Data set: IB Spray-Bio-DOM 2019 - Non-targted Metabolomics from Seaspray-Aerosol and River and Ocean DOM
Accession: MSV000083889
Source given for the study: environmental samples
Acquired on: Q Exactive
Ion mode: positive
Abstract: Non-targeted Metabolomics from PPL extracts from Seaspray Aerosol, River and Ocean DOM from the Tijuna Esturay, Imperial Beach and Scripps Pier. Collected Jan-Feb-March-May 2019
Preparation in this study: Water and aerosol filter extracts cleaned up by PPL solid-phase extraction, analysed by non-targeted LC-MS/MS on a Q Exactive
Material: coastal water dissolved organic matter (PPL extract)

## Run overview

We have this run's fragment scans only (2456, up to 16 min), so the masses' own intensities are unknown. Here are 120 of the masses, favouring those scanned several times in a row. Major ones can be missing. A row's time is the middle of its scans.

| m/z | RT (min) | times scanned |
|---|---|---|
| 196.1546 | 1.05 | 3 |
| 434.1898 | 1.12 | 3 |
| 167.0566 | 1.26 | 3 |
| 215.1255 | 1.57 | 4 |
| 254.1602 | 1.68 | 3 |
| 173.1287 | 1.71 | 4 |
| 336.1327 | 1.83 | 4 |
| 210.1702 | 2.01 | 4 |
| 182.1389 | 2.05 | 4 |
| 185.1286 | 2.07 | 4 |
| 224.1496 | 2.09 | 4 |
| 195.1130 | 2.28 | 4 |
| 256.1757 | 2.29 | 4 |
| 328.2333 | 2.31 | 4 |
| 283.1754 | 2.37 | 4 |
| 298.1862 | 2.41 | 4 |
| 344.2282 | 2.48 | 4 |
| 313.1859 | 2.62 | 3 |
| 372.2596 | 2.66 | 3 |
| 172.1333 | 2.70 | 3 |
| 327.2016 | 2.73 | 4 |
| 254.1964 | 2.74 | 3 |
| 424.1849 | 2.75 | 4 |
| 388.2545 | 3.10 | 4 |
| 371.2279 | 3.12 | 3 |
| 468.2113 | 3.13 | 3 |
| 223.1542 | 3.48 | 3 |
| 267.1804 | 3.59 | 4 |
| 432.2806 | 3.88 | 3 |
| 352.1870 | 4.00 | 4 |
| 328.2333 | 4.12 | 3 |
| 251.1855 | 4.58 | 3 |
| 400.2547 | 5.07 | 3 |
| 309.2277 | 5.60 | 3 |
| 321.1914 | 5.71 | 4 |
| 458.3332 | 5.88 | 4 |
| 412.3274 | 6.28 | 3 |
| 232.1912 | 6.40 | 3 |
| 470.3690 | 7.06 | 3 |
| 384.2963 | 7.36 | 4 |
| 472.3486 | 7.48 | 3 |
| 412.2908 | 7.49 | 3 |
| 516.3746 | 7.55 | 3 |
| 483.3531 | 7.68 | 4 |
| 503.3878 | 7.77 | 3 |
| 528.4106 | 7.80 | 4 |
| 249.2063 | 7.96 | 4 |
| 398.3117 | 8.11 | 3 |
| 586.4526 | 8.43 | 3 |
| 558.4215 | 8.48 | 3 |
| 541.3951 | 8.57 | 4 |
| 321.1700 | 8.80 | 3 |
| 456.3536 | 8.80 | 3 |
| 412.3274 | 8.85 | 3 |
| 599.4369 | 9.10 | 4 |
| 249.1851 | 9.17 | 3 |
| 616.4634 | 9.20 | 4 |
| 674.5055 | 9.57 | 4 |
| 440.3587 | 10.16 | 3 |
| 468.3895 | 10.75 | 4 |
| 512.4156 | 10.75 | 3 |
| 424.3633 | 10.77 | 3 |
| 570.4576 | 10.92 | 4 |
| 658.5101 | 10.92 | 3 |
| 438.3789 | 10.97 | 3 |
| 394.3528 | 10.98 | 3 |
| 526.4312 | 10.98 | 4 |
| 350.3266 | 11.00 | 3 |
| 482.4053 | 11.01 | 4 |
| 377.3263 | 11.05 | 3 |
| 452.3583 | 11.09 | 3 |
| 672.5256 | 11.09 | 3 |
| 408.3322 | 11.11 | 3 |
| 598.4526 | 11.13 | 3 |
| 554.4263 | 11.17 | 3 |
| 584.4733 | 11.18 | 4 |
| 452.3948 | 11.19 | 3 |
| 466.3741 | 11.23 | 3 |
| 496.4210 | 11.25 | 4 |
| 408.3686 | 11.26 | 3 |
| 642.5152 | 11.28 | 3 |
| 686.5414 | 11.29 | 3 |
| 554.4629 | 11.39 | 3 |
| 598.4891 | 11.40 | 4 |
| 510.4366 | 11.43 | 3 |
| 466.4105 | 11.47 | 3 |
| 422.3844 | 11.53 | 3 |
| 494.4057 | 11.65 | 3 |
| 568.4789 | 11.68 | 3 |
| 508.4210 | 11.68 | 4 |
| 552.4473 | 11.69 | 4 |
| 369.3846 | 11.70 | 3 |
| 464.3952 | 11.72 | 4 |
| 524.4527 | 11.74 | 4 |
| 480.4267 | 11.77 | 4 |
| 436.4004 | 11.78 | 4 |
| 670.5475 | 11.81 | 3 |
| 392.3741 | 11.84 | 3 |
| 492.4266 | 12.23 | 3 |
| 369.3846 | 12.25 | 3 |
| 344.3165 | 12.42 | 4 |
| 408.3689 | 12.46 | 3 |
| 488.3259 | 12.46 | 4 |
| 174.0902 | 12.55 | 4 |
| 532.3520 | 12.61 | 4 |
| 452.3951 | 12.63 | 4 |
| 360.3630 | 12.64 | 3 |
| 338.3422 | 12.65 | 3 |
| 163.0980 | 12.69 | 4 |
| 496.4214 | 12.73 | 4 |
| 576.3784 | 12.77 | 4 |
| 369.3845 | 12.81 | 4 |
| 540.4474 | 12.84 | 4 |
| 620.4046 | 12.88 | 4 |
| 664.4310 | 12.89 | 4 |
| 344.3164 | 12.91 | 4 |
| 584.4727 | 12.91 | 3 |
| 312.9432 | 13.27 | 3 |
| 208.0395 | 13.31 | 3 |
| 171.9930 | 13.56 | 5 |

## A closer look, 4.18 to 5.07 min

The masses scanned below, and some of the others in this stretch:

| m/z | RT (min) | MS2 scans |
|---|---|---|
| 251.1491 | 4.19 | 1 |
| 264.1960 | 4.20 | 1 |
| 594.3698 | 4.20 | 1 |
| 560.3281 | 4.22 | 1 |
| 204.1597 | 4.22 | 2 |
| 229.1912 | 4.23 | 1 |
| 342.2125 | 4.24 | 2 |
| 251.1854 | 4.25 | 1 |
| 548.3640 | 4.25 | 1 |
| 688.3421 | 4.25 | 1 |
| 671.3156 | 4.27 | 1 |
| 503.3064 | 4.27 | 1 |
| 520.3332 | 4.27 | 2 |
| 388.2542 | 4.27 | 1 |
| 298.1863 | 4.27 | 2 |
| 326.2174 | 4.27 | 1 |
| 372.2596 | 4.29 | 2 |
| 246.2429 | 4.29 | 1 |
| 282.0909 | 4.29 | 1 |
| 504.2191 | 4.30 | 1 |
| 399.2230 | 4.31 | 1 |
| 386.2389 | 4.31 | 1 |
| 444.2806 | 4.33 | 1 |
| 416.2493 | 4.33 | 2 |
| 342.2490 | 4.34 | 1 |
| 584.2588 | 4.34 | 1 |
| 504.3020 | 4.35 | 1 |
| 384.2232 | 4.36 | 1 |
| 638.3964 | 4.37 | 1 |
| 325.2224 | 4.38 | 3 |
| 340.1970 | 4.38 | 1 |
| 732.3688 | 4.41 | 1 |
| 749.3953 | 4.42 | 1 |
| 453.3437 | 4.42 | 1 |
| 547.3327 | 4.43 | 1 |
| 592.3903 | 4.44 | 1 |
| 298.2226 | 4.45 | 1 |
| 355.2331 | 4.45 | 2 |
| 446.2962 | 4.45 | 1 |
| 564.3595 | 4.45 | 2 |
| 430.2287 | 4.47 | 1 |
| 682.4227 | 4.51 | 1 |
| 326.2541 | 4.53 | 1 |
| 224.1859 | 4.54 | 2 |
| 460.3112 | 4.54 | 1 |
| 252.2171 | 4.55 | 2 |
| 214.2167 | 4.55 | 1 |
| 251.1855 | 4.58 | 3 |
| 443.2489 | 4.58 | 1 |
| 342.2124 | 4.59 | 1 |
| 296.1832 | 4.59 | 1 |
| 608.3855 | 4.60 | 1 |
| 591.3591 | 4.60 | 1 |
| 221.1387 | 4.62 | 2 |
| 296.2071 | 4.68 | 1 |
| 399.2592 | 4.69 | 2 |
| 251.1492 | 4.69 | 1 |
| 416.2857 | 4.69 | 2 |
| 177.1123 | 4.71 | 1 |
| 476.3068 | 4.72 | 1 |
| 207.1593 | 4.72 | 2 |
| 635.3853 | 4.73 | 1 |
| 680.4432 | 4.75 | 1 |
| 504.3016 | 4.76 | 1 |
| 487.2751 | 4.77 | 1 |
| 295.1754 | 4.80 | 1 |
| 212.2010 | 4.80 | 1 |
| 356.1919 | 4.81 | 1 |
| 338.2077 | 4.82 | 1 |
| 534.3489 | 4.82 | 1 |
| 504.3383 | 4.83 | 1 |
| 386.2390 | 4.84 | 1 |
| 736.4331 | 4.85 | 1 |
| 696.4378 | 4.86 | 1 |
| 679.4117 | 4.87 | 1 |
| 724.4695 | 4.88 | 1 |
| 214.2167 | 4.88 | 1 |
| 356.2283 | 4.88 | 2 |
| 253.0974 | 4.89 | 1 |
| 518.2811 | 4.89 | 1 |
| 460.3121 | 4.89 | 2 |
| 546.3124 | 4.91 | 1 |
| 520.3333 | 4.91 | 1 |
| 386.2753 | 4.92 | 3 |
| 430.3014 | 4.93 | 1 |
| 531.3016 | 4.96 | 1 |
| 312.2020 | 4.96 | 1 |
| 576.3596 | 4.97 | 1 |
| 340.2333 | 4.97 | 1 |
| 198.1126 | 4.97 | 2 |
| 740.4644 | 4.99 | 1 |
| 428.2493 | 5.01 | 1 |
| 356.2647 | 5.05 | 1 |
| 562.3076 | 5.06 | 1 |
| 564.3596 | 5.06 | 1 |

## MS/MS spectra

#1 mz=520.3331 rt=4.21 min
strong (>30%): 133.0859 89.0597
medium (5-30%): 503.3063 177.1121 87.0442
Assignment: Assigned product ions: 503.3063 C22H47O12+, 177.1121 C8H17O4+, 89.0597 C4H9O2+, 87.0442 C4H7O2+. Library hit: undecaethylene glycol; C22H46O12; [M+NH4]+; C(COCCOCCOCCOCCOCCOCCO)OCCOCCOCCOCCO. Class: Organic oxygen compounds / Organooxygen compounds.

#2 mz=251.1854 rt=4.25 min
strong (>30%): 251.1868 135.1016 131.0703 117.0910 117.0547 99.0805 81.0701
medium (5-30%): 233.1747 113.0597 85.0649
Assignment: Fragment formulas: 117.0547 C5H9O3+, 99.0805 C6H11O+, 81.0701 C6H9+. C12H27O5+; most likely C12H26O5 as [M+H]+. No structure assigned. (p = 0.99).
Possible structures for C12H26O5 [M+H]+ (probability): 2,2'-(Oxydimethanediyl)bis(2-ethylpropane-1,3-diol), CCC(CO)(CO)COCC(CC)(CO)CO (0.10); something else (0.90)

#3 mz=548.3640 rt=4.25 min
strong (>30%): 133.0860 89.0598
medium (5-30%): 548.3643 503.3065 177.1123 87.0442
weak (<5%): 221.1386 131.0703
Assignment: Fragment formulas: 503.3065 C22H47O12+, 221.1386 C10H21O5+, 177.1123 C8H17O4+, 131.0703 C6H11O3+, 89.0598 C4H9O2+, 87.0442 C4H7O2+. C24H54NO12+; most likely C24H50O12 as [M+NH4]+. No structure assigned. (p = 0.95). Class: Organooxygen compounds.
Possible structures for C24H50O12 [M+NH4]+ (probability): CCOCCOCCOCCOCCOCCOCCOCCOCCOCCOCCOCCO (in silico) (0.13); something else (0.87)

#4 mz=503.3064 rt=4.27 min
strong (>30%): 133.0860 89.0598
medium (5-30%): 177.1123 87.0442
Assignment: Appears at about the same time as scan 1, and the two masses fit one molecule, C22H46O12, as [M+NH4]+ there and [M+H]+ here. Assigned ions: 177.1123 C8H17O4+, 89.0598 C4H9O2+, 87.0442 C4H7O2+. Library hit: undecaethylene glycol; C22H46O12; [M+H]+; C(COCCOCCOCCOCCO)OCCOCCOCCOCCOCCOCCO. Regioisomers cannot be ruled out by MS2. Belongs to Organic oxygen compounds / Organooxygen compounds.

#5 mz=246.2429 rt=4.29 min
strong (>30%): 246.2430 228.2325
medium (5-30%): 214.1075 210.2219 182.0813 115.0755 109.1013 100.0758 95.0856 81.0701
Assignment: Fragments: 228.2325 C14H30NO+, 210.2219 C14H28N+, 115.0755 C6H11O2+, 109.1013 C8H13+, 100.0758 C5H10NO+, 95.0856 C7H11+. Ion formula C14H32NO2+; adduct and structure open. (p = 0.97)

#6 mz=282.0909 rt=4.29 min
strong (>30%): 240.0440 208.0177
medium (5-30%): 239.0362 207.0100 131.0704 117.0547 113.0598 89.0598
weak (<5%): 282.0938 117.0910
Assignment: Peaks explained: 240.0440 C9H10N3O3S+, 208.0177 C8H6N3O2S+. [M+H]+ of C12H15N3O3S. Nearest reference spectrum Albendazole oxide, CCC[S+]([O-])c1ccc2[nH]c(NC(=O)OC)nc2c1; the fit is partial, so an isomer is as likely. Compound class: Organoheterocyclic compounds > Benzimidazoles.

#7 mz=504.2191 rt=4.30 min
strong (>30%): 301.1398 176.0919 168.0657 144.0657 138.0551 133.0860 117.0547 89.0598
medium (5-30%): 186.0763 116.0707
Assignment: Assigned product ions: 176.0919 C7H14NO4+, 138.0551 C7H8NO2+, 117.0547 C5H9O3+, 89.0598 C4H9O2+. Ion formula C21H34N3O11+; adduct and structure open. (p = 0.97)

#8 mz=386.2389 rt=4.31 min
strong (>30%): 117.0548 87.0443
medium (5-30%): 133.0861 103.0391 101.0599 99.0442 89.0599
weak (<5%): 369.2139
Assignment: Fragment formulas: 117.0548 C5H9O3+, 89.0599 C4H9O2+, 87.0443 C4H7O2+. C16H36NO9+; most likely C16H32O9 as [M+NH4]+. No structure assigned. (p = 0.98).
Possible structures for C16H32O9 [M+NH4]+ (probability): COC(=O)CCOCCOCCOCCOCCOCCOCCO (0.18); COCCOCCOCCOCCOCCOCCOCC(=O)OC (0.04); COCCOCCOCCOCCOCCOCCOCCC(=O)O (0.03); something else (0.75)

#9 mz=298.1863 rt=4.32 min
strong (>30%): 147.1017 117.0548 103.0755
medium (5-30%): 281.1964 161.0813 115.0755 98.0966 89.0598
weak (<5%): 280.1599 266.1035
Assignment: Peaks explained: 147.1017 C7H15O3+, 117.0548 C5H9O3+, 103.0755 C5H11O2+, 89.0598 C4H9O2+. C12H28NO7+; most likely C12H24O7 as [M+NH4]+. No structure assigned. (p = 0.98)

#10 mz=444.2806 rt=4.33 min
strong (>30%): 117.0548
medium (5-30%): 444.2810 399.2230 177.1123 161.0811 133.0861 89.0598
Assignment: Peaks explained: 117.0548 C5H9O3+, 89.0598 C4H9O2+. Ion formula C19H42NO10+; adduct and structure open. (p = 0.95) Class: Carboxylic acids and derivatives.

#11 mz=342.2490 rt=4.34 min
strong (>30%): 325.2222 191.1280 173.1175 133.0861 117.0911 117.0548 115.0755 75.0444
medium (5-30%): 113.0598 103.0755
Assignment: Peaks explained: 325.2222 C15H33O7+, 115.0755 C6H11O2+, 75.0444 C3H7O2+. C15H36NO7+; most likely C15H32O7 as [M+NH4]+. No structure assigned. (p = 0.99).
Possible structures for C15H32O7 [M+NH4]+ (probability): CC(O)COCC(COCC(C)OCC(C)O)OCC(C)O (0.12); something else (0.88)

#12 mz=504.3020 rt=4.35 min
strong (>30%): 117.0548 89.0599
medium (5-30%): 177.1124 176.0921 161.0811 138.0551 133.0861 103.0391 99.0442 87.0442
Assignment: Fragments: 117.0548 C5H9O3+, 99.0442 C5H7O2+, 89.0599 C4H9O2+. C21H46NO12+; most likely C21H42O12 as [M+NH4]+. No structure assigned. (p = 0.93). Class: Carboxylic acids and derivatives.
Possible structures for C21H42O12 [M+NH4]+ (probability): COC(=O)COCCOCCOCCOCCOCCOCCOCCOCCOCCO (0.44); something else (0.56)

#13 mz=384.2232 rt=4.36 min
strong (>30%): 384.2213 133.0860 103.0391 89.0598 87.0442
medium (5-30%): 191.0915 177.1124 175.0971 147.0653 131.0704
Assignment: Fragment formulas: 103.0391 C4H7O3+, 89.0598 C4H9O2+. C16H34NO9+; most likely C16H30O9 as [M+NH4]+. No structure assigned. (p = 0.93).
Possible structures for C16H30O9 [M+NH4]+ (probability): O=C1COCCOCCOCCOCCOCCOCCOCCO1 (in silico) (0.19); something else (0.81)

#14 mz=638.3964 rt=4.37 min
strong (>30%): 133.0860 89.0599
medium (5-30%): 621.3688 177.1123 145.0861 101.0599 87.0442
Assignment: Assigned product ions: 177.1123 C8H17O4+, 101.0599 C5H9O2+, 89.0599 C4H9O2+, 87.0442 C4H7O2+. C27H60NO15+; most likely C27H56O15 as [M+NH4]+. No structure assigned. (p = 0.96). Class: Glycerolipids.
Possible structures for C27H56O15 [M+NH4]+ (probability): OCCOCCOCCOCCOCCOCCOCCOCCOCCOCCOCCOCOCCOCCO (0.11); OCCOCCOCCOCCOCCOCCOCC(O)COCCOCCOCCOCCOCCOCCO (in silico) (0.10); something else (0.79)

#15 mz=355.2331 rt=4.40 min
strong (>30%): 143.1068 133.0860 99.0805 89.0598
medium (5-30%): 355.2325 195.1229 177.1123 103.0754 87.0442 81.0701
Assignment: Peaks explained: 99.0805 C6H11O+, 89.0598 C4H9O2+. C16H35O8+; most likely C16H34O8 as [M+H]+. No structure assigned. (p = 0.97). Class: Organooxygen compounds.
Possible structures for C16H34O8 [M+H]+ (probability): CCC(CO)(COCCOCCO)COCCOCCOCCO (in silico) (0.15); something else (0.85)

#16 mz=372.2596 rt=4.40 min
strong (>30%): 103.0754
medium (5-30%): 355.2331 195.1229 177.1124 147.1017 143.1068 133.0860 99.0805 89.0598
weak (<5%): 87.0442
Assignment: Fragment formulas: 355.2331 C16H35O8+, 147.1017 C7H15O3+, 103.0754 C5H11O2+, 89.0598 C4H9O2+. [M+NH4]+ of C16H34O8, probably COCCOCCOCCOCCOCCOCCOCCOC. (p = 0.78). Class: Organooxygen compounds.
Possible structures for C16H34O8 [M+NH4]+ (probability): COCCOCCOCCOCCOCCOCCOCCOC (0.78); something else (0.22)

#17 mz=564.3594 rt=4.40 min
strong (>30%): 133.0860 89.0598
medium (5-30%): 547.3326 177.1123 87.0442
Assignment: Neutral losses: H3N (ammonia) to 547.3326. dodecaethylene glycol, C24H50O13, [M+NH4]+, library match (level 2). SMILES OCCOCCOCCOCCOCCOCCOCCOCCOCCOCCOCCOCCO A positional isomer or stereoisomer could give the same spectrum. Compound class: Organic oxygen compounds / Organooxygen compounds.

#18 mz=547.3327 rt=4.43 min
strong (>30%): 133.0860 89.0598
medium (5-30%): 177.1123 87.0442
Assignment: Elutes with scan 17, and together they fit one molecule, C24H50O13, as [M+NH4]+ there and [M+H]+ here. Peaks explained: 177.1123 C8H17O4+, 89.0598 C4H9O2+. [M+H]+ of C24H50O13, probably dodecaethylene glycol, OCCOCCOCCOCCOCCOCCOCCOCCOCCOCCOCCOCCO. (p = 0.84). Class: Organooxygen compounds.
Possible structures for C24H50O13 [M+H]+ (probability): dodecaethylene glycol, OCCOCCOCCOCCOCCOCCOCCOCCOCCOCCOCCOCCO (0.84); something else (0.16)

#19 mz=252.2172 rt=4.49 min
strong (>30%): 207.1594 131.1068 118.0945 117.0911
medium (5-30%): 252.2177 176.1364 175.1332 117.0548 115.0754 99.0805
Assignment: Assigned product ions: 207.1594 C10H23O4+, 131.1068 C7H15O2+, 117.0911 C6H13O2+, 117.0548 C5H9O3+. C12H30NO4+; most likely C12H26O4 as [M+NH4]+. No structure assigned. (p = 0.89)

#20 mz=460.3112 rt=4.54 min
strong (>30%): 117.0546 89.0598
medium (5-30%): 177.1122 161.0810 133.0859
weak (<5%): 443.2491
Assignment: Peaks explained: 177.1122 C8H17O4+, 161.0810 C7H13O4+, 117.0546 C5H9O3+, 89.0598 C4H9O2+. C20H46NO10+; most likely C20H42O10 as [M+NH4]+. No structure assigned. (p = 0.85) Class: Organooxygen compounds.

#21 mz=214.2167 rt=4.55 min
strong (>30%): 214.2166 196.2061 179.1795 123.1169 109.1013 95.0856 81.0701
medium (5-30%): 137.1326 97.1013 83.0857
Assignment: Assigned product ions: 196.2061 C13H26N+, 179.1795 C13H23+, 137.1326 C10H17+, 109.1013 C8H13+, 95.0856 C7H11+, 81.0701 C6H9+. C13H28NO+; most likely C13H27NO as [M+H]+. No structure assigned. (p = 0.71)

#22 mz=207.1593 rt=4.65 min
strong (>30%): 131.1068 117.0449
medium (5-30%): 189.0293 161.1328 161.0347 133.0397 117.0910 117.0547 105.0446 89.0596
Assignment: C10H23O4+; most likely C10H22O4 as [M+H]+. No structure assigned. (p = 0.92) Class: Organooxygen compounds. A better scan would help confirm this.

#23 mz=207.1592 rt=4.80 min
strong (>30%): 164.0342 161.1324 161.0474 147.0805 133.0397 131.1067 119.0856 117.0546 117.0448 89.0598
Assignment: Ion formula C10H23O4+; adduct and structure open. A better scan would help confirm this.

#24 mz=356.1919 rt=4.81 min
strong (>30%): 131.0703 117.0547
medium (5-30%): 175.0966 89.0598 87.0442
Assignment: [M+NH4]+ of C14H26O9; a weak lead is COC(=O)COCCOCCOCCOCCOCC(=O)OC or something close to it. A better scan would help confirm this. (p = 0.50).
Possible structures for C14H26O9 [M+NH4]+ (probability): COC(=O)COCCOCCOCCOCCOCC(=O)OC (0.07); O=C(O)CCOCCOCCOCCOCCOCCC(=O)O (0.04); something else (0.89)

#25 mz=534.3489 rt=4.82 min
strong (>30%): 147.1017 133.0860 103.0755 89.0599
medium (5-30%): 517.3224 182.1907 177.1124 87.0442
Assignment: Fragments: 517.3224 C23H49O12+, 177.1124 C8H17O4+, 147.1017 C7H15O3+, 103.0755 C5H11O2+, 89.0599 C4H9O2+, 87.0442 C4H7O2+. [M+NH4]+ of C23H48O12, probably COCCOCCOCCOCCOCCOCCOCCOCCOCCOCCOCCO. (p = 0.71). Class: Organooxygen compounds.
Possible structures for C23H48O12 [M+NH4]+ (probability): COCCOCCOCCOCCOCCOCCOCCOCCOCCOCCOCCO (0.71); something else (0.29)

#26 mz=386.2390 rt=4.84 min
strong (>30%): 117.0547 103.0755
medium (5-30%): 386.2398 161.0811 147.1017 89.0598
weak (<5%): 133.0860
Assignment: [M+NH4]+ of C16H32O9; best candidate, uncertain: COCCOCCOCCOCCOCCOCCOCC(=O)OC. (p = 0.68). Class: Carboxylic acids and derivatives.
Possible structures for C16H32O9 [M+NH4]+ (probability): COCCOCCOCCOCCOCCOCCOCC(=O)OC (0.68); COCCOCCOCCOCCOCCOCCOCCC(=O)O (0.03); something else (0.29)

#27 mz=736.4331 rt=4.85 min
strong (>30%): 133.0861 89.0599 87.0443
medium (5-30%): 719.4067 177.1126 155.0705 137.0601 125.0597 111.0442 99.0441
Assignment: C32H66NO17+; most likely C32H62O17 as [M+NH4]+. No structure assigned. (p = 0.86).
Possible structures for C32H62O17 [M+NH4]+ (probability): OCCOCCOCCOCCOCCOCCOCCOC1COC2C(OCCOCCOCCOCCOCCOCCO)COC12 (in silico) (0.12); something else (0.88)

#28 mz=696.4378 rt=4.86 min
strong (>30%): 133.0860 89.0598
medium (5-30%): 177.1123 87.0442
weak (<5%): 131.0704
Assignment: Assigned product ions: 177.1123 C8H17O4+, 89.0598 C4H9O2+, 87.0442 C4H7O2+. [M+NH4]+ of C30H62O16, probably HO-PEG15-OH, OCCOCCOCCOCCOCCOCCOCCOCCOCCOCCOCCOCCOCCOCCOCCO. (p = 0.89). Class: Organooxygen compounds.
Possible structures for C30H62O16 [M+NH4]+ (probability): HO-PEG15-OH, OCCOCCOCCOCCOCCOCCOCCOCCOCCOCCOCCOCCOCCOCCOCCO (0.89); something else (0.11)

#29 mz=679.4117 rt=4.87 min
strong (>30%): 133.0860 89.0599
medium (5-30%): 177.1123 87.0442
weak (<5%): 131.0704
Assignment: Elutes with scan 28, and together they fit one molecule, C30H62O16, as [M+NH4]+ there and [M+H]+ here. Fragments: 177.1123 C8H17O4+, 89.0599 C4H9O2+, 87.0442 C4H7O2+. [M+H]+ of C30H62O16, probably HO-PEG15-OH, OCCOCCOCCOCCOCCOCCOCCOCCOCCOCCOCCOCCOCCOCCOCCO. (p = 0.86). Class: Organooxygen compounds.
Possible structures for C30H62O16 [M+H]+ (probability): HO-PEG15-OH, OCCOCCOCCOCCOCCOCCOCCOCCOCCOCCOCCOCCOCCOCCOCCO (0.86); something else (0.14)

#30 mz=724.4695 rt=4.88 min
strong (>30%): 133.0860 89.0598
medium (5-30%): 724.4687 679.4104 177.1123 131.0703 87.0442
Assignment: Fragment formulas: 679.4104 C30H63O16+, 177.1123 C8H17O4+, 131.0703 C6H11O3+, 89.0598 C4H9O2+, 87.0442 C4H7O2+. Tentative composition C32H70NO16+. (p = 0.59).
Possible structures for C32H66O16 [M+NH4]+ (probability): OCCOCCOCCOCCOCCOCCOCCOCCCCOCCOCCOCCOCCOCCOCCOCCO (in silico) (0.11); CCOCCOCCOCCOCCOCCOCCOCCOCCOCCOCCOCCOCCOCCOCCOCCO (0.04); something else (0.85)

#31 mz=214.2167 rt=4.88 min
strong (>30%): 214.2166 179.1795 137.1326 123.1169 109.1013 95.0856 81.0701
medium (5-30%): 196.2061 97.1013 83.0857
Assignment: C13H28NO+; most likely C13H27NO as [M+H]+. No structure assigned. (p = 0.71)

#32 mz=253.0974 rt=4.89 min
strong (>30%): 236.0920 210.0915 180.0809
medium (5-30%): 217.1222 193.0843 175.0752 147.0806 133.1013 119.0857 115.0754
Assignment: Fragment formulas: 210.0915 C14H12NO+, 180.0809 C13H10N+, 175.0752 C11H11O2+. C15H13N2O2+; most likely C15H12N2O2 as [M+H]+. No structure assigned.

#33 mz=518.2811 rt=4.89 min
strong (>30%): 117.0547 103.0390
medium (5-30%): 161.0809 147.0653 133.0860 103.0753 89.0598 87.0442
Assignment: Fragments: 161.0809 C7H13O4+, 117.0547 C5H9O3+, 103.0390 C4H7O3+. [M+NH4]+ of C21H40O13; best candidate, uncertain: COC(=O)COCCOCCOCCOCCOCCOCCOCCOCCOCC(=O)O. (p = 0.67). Class: Carboxylic acids and derivatives.
Possible structures for C21H40O13 [M+NH4]+ (probability): COC(=O)COCCOCCOCCOCCOCCOCCOCCOCCOCC(=O)O (0.67); something else (0.33)

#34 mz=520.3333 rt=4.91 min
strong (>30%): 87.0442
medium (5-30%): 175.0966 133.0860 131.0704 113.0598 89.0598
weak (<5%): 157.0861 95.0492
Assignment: Assigned product ions: 113.0598 C6H9O2+, 89.0598 C4H9O2+, 87.0442 C4H7O2+. [M+NH4]+ of C22H46O12, probably undecaethylene glycol, OCCOCCOCCOCCOCCOCCOCCOCCOCCOCCOCCO. (p = 0.71). Class: Organooxygen compounds.
Possible structures for C22H46O12 [M+NH4]+ (probability): undecaethylene glycol, OCCOCCOCCOCCOCCOCCOCCOCCOCCOCCOCCO (0.71); something else (0.29)

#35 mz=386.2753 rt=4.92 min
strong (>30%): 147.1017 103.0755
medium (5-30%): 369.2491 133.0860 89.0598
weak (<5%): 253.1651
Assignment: [M+NH4]+ of C17H36O8; a weak lead is 1,3-bis[2-[2-(2-methoxyethoxy)ethoxy]ethoxy]propane, COCCOCCOCCOCCCOCCOCCOCCOC or something close to it. (p = 0.51) Class: Organooxygen compounds.

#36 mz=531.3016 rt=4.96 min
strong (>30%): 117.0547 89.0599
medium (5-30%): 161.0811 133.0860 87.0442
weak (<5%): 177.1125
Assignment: Assigned product ions: 161.0811 C7H13O4+, 117.0547 C5H9O3+, 89.0599 C4H9O2+. [M+H]+ of C23H46O13; best candidate, uncertain: COC(=O)COCCOCCOCCOCCOCCOCCOCCOCCOCCOCCO. (p = 0.68). Class: Carboxylic acids and derivatives.
Possible structures for C23H46O13 [M+H]+ (probability): COC(=O)COCCOCCOCCOCCOCCOCCOCCOCCOCCOCCO (0.68); O=C(O)CCOCCOCCOCCOCCOCCOCCOCCOCCOCCOCCO (0.03); something else (0.29)

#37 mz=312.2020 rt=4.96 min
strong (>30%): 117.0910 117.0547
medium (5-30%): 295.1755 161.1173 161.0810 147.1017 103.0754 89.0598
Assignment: Assigned ions: 161.1173 C8H17O3+, 117.0910 C6H13O2+, 117.0547 C5H9O3+, 103.0754 C5H11O2+. C13H30NO7+; most likely C13H26O7 as [M+NH4]+. No structure assigned. (p = 0.98). Class: Carboxylic acids and derivatives.
Possible structures for C13H26O7 [M+NH4]+ (probability): CCOCCOCCOCCOCCOCC(=O)OC (0.23); CCOC(=O)COCCOCCOCCOCCOC (0.06); something else (0.71)

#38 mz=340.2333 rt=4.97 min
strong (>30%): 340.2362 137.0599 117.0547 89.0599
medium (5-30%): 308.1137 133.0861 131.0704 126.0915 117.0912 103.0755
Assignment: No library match. Formula candidates: C15H34NO7+ 0.40. Fragments with one fitting formula: 137.0599 C8H9O2+, 126.0915 C7H12NO+, 117.0912 C6H13O2+, 117.0547 C5H9O3+, 89.0599 C4H9O2+. Often a marker: 89.0599 (polyethylene glycol unit); isomers are possible.

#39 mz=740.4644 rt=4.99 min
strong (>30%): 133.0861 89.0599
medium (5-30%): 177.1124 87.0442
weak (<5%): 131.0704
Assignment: Assigned product ions: 177.1124 C8H17O4+, 89.0599 C4H9O2+, 87.0442 C4H7O2+. [M+NH4]+ of C32H66O17, probably HO-PEG16-OH, OCCOCCOCCOCCOCCOCCOCCOCCOCCOCCOCCOCCOCCOCCOCCOCCO. (p = 0.84). Class: Organooxygen compounds.
Possible structures for C32H66O17 [M+NH4]+ (probability): HO-PEG16-OH, OCCOCCOCCOCCOCCOCCOCCOCCOCCOCCOCCOCCOCCOCCOCCOCCO (0.84); something else (0.16)

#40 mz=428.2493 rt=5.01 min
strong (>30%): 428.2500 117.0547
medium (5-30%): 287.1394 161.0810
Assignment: Assigned ions: 161.0810 C7H13O4+, 117.0547 C5H9O3+. C18H38NO10+; most likely C18H34O10 as [M+NH4]+. No structure assigned. (p = 0.79).
Possible structures for C18H34O10 [M+NH4]+ (probability): CCOC(=O)CCOCCOCCOCCOCCOCCOCC(=O)OC (0.51); something else (0.49)

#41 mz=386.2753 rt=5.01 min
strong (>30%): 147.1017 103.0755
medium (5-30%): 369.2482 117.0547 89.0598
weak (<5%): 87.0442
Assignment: Fragment formulas: 147.1017 C7H15O3+, 103.0755 C5H11O2+. [M+NH4]+ of C17H36O8; a weak lead is 1,3-bis[2-[2-(2-methoxyethoxy)ethoxy]ethoxy]propane, COCCOCCOCCOCCCOCCOCCOCCOC or something close to it. (p = 0.51) Class: Organooxygen compounds.

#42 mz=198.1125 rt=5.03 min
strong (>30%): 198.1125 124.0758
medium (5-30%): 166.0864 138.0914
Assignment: Assigned product ions: 166.0864 C9H12NO2+, 138.0914 C8H12NO+, 124.0758 C7H10NO+. C10H16NO3+; most likely C10H15NO3 as [M+H]+. No structure assigned. (p = 0.73)

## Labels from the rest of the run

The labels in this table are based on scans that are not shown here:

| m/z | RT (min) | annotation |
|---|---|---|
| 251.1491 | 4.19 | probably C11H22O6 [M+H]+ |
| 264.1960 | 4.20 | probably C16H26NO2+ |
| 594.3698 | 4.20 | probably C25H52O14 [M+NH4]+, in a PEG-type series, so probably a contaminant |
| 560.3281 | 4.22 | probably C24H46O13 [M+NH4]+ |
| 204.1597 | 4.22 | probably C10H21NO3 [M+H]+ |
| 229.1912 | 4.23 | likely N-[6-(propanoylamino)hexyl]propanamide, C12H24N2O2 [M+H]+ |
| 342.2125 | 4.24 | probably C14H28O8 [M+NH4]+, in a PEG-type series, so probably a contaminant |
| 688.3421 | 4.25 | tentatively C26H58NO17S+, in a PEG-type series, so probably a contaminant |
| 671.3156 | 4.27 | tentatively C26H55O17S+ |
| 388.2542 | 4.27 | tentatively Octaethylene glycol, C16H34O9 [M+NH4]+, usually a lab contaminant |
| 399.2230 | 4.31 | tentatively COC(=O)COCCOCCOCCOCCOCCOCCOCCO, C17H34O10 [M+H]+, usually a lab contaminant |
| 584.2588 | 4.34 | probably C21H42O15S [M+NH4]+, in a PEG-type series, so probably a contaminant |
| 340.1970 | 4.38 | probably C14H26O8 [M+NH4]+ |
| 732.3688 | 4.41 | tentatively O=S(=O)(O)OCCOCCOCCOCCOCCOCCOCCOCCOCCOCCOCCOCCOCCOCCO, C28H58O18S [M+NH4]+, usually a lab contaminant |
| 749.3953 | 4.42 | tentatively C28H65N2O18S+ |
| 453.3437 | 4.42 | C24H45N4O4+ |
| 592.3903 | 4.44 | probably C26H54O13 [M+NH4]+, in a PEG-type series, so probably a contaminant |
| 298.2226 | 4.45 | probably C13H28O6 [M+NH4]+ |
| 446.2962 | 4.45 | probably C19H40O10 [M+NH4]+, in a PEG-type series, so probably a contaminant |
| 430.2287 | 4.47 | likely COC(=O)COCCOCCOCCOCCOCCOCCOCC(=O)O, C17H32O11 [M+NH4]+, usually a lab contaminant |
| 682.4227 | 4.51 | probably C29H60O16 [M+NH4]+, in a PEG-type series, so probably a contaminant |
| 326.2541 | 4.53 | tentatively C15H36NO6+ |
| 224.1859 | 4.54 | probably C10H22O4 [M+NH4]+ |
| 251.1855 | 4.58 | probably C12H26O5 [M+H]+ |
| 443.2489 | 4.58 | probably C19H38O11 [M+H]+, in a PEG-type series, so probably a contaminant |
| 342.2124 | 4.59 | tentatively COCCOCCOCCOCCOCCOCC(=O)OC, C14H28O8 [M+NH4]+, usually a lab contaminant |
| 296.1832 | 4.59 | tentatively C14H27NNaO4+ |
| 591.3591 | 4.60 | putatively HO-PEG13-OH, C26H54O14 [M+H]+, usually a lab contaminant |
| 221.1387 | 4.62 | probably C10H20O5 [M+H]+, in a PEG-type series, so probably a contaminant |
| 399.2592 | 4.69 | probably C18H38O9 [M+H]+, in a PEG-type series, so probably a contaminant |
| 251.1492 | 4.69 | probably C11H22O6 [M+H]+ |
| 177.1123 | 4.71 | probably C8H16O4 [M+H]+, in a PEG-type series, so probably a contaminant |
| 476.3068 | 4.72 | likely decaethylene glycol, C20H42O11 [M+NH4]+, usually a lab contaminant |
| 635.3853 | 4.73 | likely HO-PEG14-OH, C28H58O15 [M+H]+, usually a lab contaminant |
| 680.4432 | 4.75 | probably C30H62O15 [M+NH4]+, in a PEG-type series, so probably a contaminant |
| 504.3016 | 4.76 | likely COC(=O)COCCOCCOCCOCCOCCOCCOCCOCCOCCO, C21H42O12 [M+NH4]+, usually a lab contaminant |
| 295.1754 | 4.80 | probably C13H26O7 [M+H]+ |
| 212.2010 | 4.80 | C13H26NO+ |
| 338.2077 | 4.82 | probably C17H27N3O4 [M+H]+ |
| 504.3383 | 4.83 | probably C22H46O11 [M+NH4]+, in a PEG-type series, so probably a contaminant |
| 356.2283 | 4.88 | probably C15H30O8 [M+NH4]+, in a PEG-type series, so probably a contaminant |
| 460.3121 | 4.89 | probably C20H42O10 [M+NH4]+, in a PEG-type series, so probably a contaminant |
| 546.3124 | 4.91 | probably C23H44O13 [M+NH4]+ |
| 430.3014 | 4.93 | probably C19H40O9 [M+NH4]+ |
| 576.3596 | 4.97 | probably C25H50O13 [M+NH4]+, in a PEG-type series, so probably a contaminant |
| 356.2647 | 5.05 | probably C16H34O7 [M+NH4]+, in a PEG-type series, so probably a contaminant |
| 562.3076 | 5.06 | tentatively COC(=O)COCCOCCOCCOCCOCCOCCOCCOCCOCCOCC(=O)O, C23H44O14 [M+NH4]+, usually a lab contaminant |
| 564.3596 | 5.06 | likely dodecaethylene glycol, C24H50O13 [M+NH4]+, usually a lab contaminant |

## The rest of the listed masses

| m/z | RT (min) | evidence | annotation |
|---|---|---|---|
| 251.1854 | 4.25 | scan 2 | probably C12H26O5 [M+H]+ |
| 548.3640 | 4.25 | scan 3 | probably C24H50O12 [M+NH4]+, in a PEG-type series, so probably a contaminant |
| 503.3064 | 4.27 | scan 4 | putatively undecaethylene glycol, C22H46O12 [M+H]+, usually a lab contaminant |
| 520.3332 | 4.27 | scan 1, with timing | probably [M+NH4]+ of the molecule that gives 503.3064 (putatively undecaethylene glycol), usually a lab contaminant |
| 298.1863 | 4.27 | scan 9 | probably C12H24O7 [M+NH4]+, in a PEG-type series, so probably a contaminant |
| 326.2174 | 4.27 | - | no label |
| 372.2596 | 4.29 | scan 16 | likely COCCOCCOCCOCCOCCOCCOCCOC, C16H34O8 [M+NH4]+, usually a lab contaminant |
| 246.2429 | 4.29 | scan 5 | C14H32NO2+ |
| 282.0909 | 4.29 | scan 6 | tentatively Albendazole oxide or an isomer, C12H15N3O3S [M+H]+ |
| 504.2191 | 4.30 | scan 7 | C21H34N3O11+ |
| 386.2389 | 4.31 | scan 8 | probably C16H32O9 [M+NH4]+, in a PEG-type series, so probably a contaminant |
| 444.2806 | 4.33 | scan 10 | C19H42NO10+, in a PEG-type series, so probably a contaminant |
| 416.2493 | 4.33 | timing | probably [M+NH4]+ of the molecule that gives 399.2230 (tentatively COC(=O)COCCOCCOCCOCCOCCOCCOCCO), usually a lab contaminant |
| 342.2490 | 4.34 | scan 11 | probably C15H32O7 [M+NH4]+ |
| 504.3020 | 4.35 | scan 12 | probably C21H42O12 [M+NH4]+, in a PEG-type series, so probably a contaminant |
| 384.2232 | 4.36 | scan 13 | probably C16H30O9 [M+NH4]+ |
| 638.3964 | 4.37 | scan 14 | probably C27H56O15 [M+NH4]+, in a PEG-type series, so probably a contaminant |
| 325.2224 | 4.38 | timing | probably [M+H]+ of the molecule that gives 342.2490 (C15H32O7) |
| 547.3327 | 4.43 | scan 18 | likely dodecaethylene glycol, C24H50O13 [M+H]+, usually a lab contaminant |
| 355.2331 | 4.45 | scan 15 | probably C16H34O8 [M+H]+, in a PEG-type series, so probably a contaminant |
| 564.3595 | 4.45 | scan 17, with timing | probably [M+NH4]+ of the molecule that gives 547.3327 (likely dodecaethylene glycol), usually a lab contaminant |
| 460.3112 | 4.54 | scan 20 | probably C20H42O10 [M+NH4]+, in a PEG-type series, so probably a contaminant |
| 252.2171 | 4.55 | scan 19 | probably C12H26O4 [M+NH4]+ |
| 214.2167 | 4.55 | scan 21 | probably C13H27NO [M+H]+ |
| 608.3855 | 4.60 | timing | probably [M+NH4]+ of the molecule that gives 591.3591 (putatively HO-PEG13-OH), usually a lab contaminant |
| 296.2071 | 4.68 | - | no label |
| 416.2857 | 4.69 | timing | probably [M+NH4]+ of the molecule that gives 399.2592 (C18H38O9), in a PEG-type series, so probably a contaminant |
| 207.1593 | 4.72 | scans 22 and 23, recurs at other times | probably C10H22O4 [M+H]+ (perhaps background, or a peak's tail) |
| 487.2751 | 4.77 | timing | probably [M+H]+ of the molecule that gives 504.3016 (likely COC(=O)COCCOCCOCCOCCOCCOCCOCCOCCOCCO), usually a lab contaminant |
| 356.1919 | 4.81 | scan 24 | tentatively COC(=O)COCCOCCOCCOCCOCC(=O)OC or an isomer, C14H26O9 [M+NH4]+, usually a lab contaminant |
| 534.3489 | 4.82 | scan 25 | likely COCCOCCOCCOCCOCCOCCOCCOCCOCCOCCOCCO, C23H48O12 [M+NH4]+, usually a lab contaminant |
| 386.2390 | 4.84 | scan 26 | tentatively COCCOCCOCCOCCOCCOCCOCC(=O)OC, C16H32O9 [M+NH4]+, usually a lab contaminant |
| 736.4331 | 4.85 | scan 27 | probably C32H62O17 [M+NH4]+ |
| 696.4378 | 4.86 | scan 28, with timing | probably [M+NH4]+ of the molecule that gives 679.4117 (likely HO-PEG15-OH), usually a lab contaminant |
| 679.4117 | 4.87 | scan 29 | likely HO-PEG15-OH, C30H62O16 [M+H]+, usually a lab contaminant |
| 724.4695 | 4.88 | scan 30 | tentatively C32H70NO16+, in a PEG-type series, so probably a contaminant |
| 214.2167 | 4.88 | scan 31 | probably C13H27NO [M+H]+ |
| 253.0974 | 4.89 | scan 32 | probably C15H12N2O2 [M+H]+ |
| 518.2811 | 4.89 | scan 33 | tentatively COC(=O)COCCOCCOCCOCCOCCOCCOCCOCCOCC(=O)O, C21H40O13 [M+NH4]+, usually a lab contaminant |
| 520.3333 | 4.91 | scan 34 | likely undecaethylene glycol, C22H46O12 [M+NH4]+, usually a lab contaminant |
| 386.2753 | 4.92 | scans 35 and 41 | tentatively 1,3-bis[2-[2-(2-methoxyethoxy)ethoxy]ethoxy]propane or an isomer, C17H36O8 [M+NH4]+, usually a lab contaminant |
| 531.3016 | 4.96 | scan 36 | tentatively COC(=O)COCCOCCOCCOCCOCCOCCOCCOCCOCCOCCO, C23H46O13 [M+H]+, usually a lab contaminant |
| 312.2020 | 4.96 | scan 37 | probably C13H26O7 [M+NH4]+, in a PEG-type series, so probably a contaminant |
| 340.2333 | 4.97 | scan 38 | no label |
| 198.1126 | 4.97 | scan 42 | probably C10H15NO3 [M+H]+ |
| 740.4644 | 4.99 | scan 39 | likely HO-PEG16-OH, C32H66O17 [M+NH4]+, usually a lab contaminant |
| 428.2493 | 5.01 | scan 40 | probably C18H34O10 [M+NH4]+, in a PEG-type series, so probably a contaminant |

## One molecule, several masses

- At 4.27 min, 2 masses probably come from one molecule, putatively undecaethylene glycol (C22H46O12), usually a lab contaminant: 503.3064 [M+H]+ and 520.3332 [M+NH4]+.
- At 4.31 min, 2 masses probably come from one molecule, tentatively COC(=O)COCCOCCOCCOCCOCCOCCOCCO (C17H34O10), usually a lab contaminant: 399.2230 [M+H]+ and 416.2493 [M+NH4]+.
- At 4.34 min, 2 masses probably come from one molecule, C15H32O7: 342.2490 [M+NH4]+ and 325.2224 [M+H]+.
- At 4.43 min, 2 masses probably come from one molecule, likely dodecaethylene glycol (C24H50O13), usually a lab contaminant: 547.3327 [M+H]+ and 564.3595 [M+NH4]+.
- At 4.60 min, 2 masses probably come from one molecule, putatively HO-PEG13-OH (C26H54O14), usually a lab contaminant: 591.3591 [M+H]+ and 608.3855 [M+NH4]+.
- At 4.69 min, 2 masses probably come from one molecule, C18H38O9, in a PEG-type series, so probably a contaminant: 399.2592 [M+H]+ and 416.2857 [M+NH4]+.
- At 4.76 min, 2 masses probably come from one molecule, likely COC(=O)COCCOCCOCCOCCOCCOCCOCCOCCOCCO (C21H42O12), usually a lab contaminant: 504.3016 [M+NH4]+ and 487.2751 [M+H]+.
- At 4.87 min, 2 masses probably come from one molecule, likely HO-PEG15-OH (C30H62O16), usually a lab contaminant: 679.4117 [M+H]+ and 696.4378 [M+NH4]+.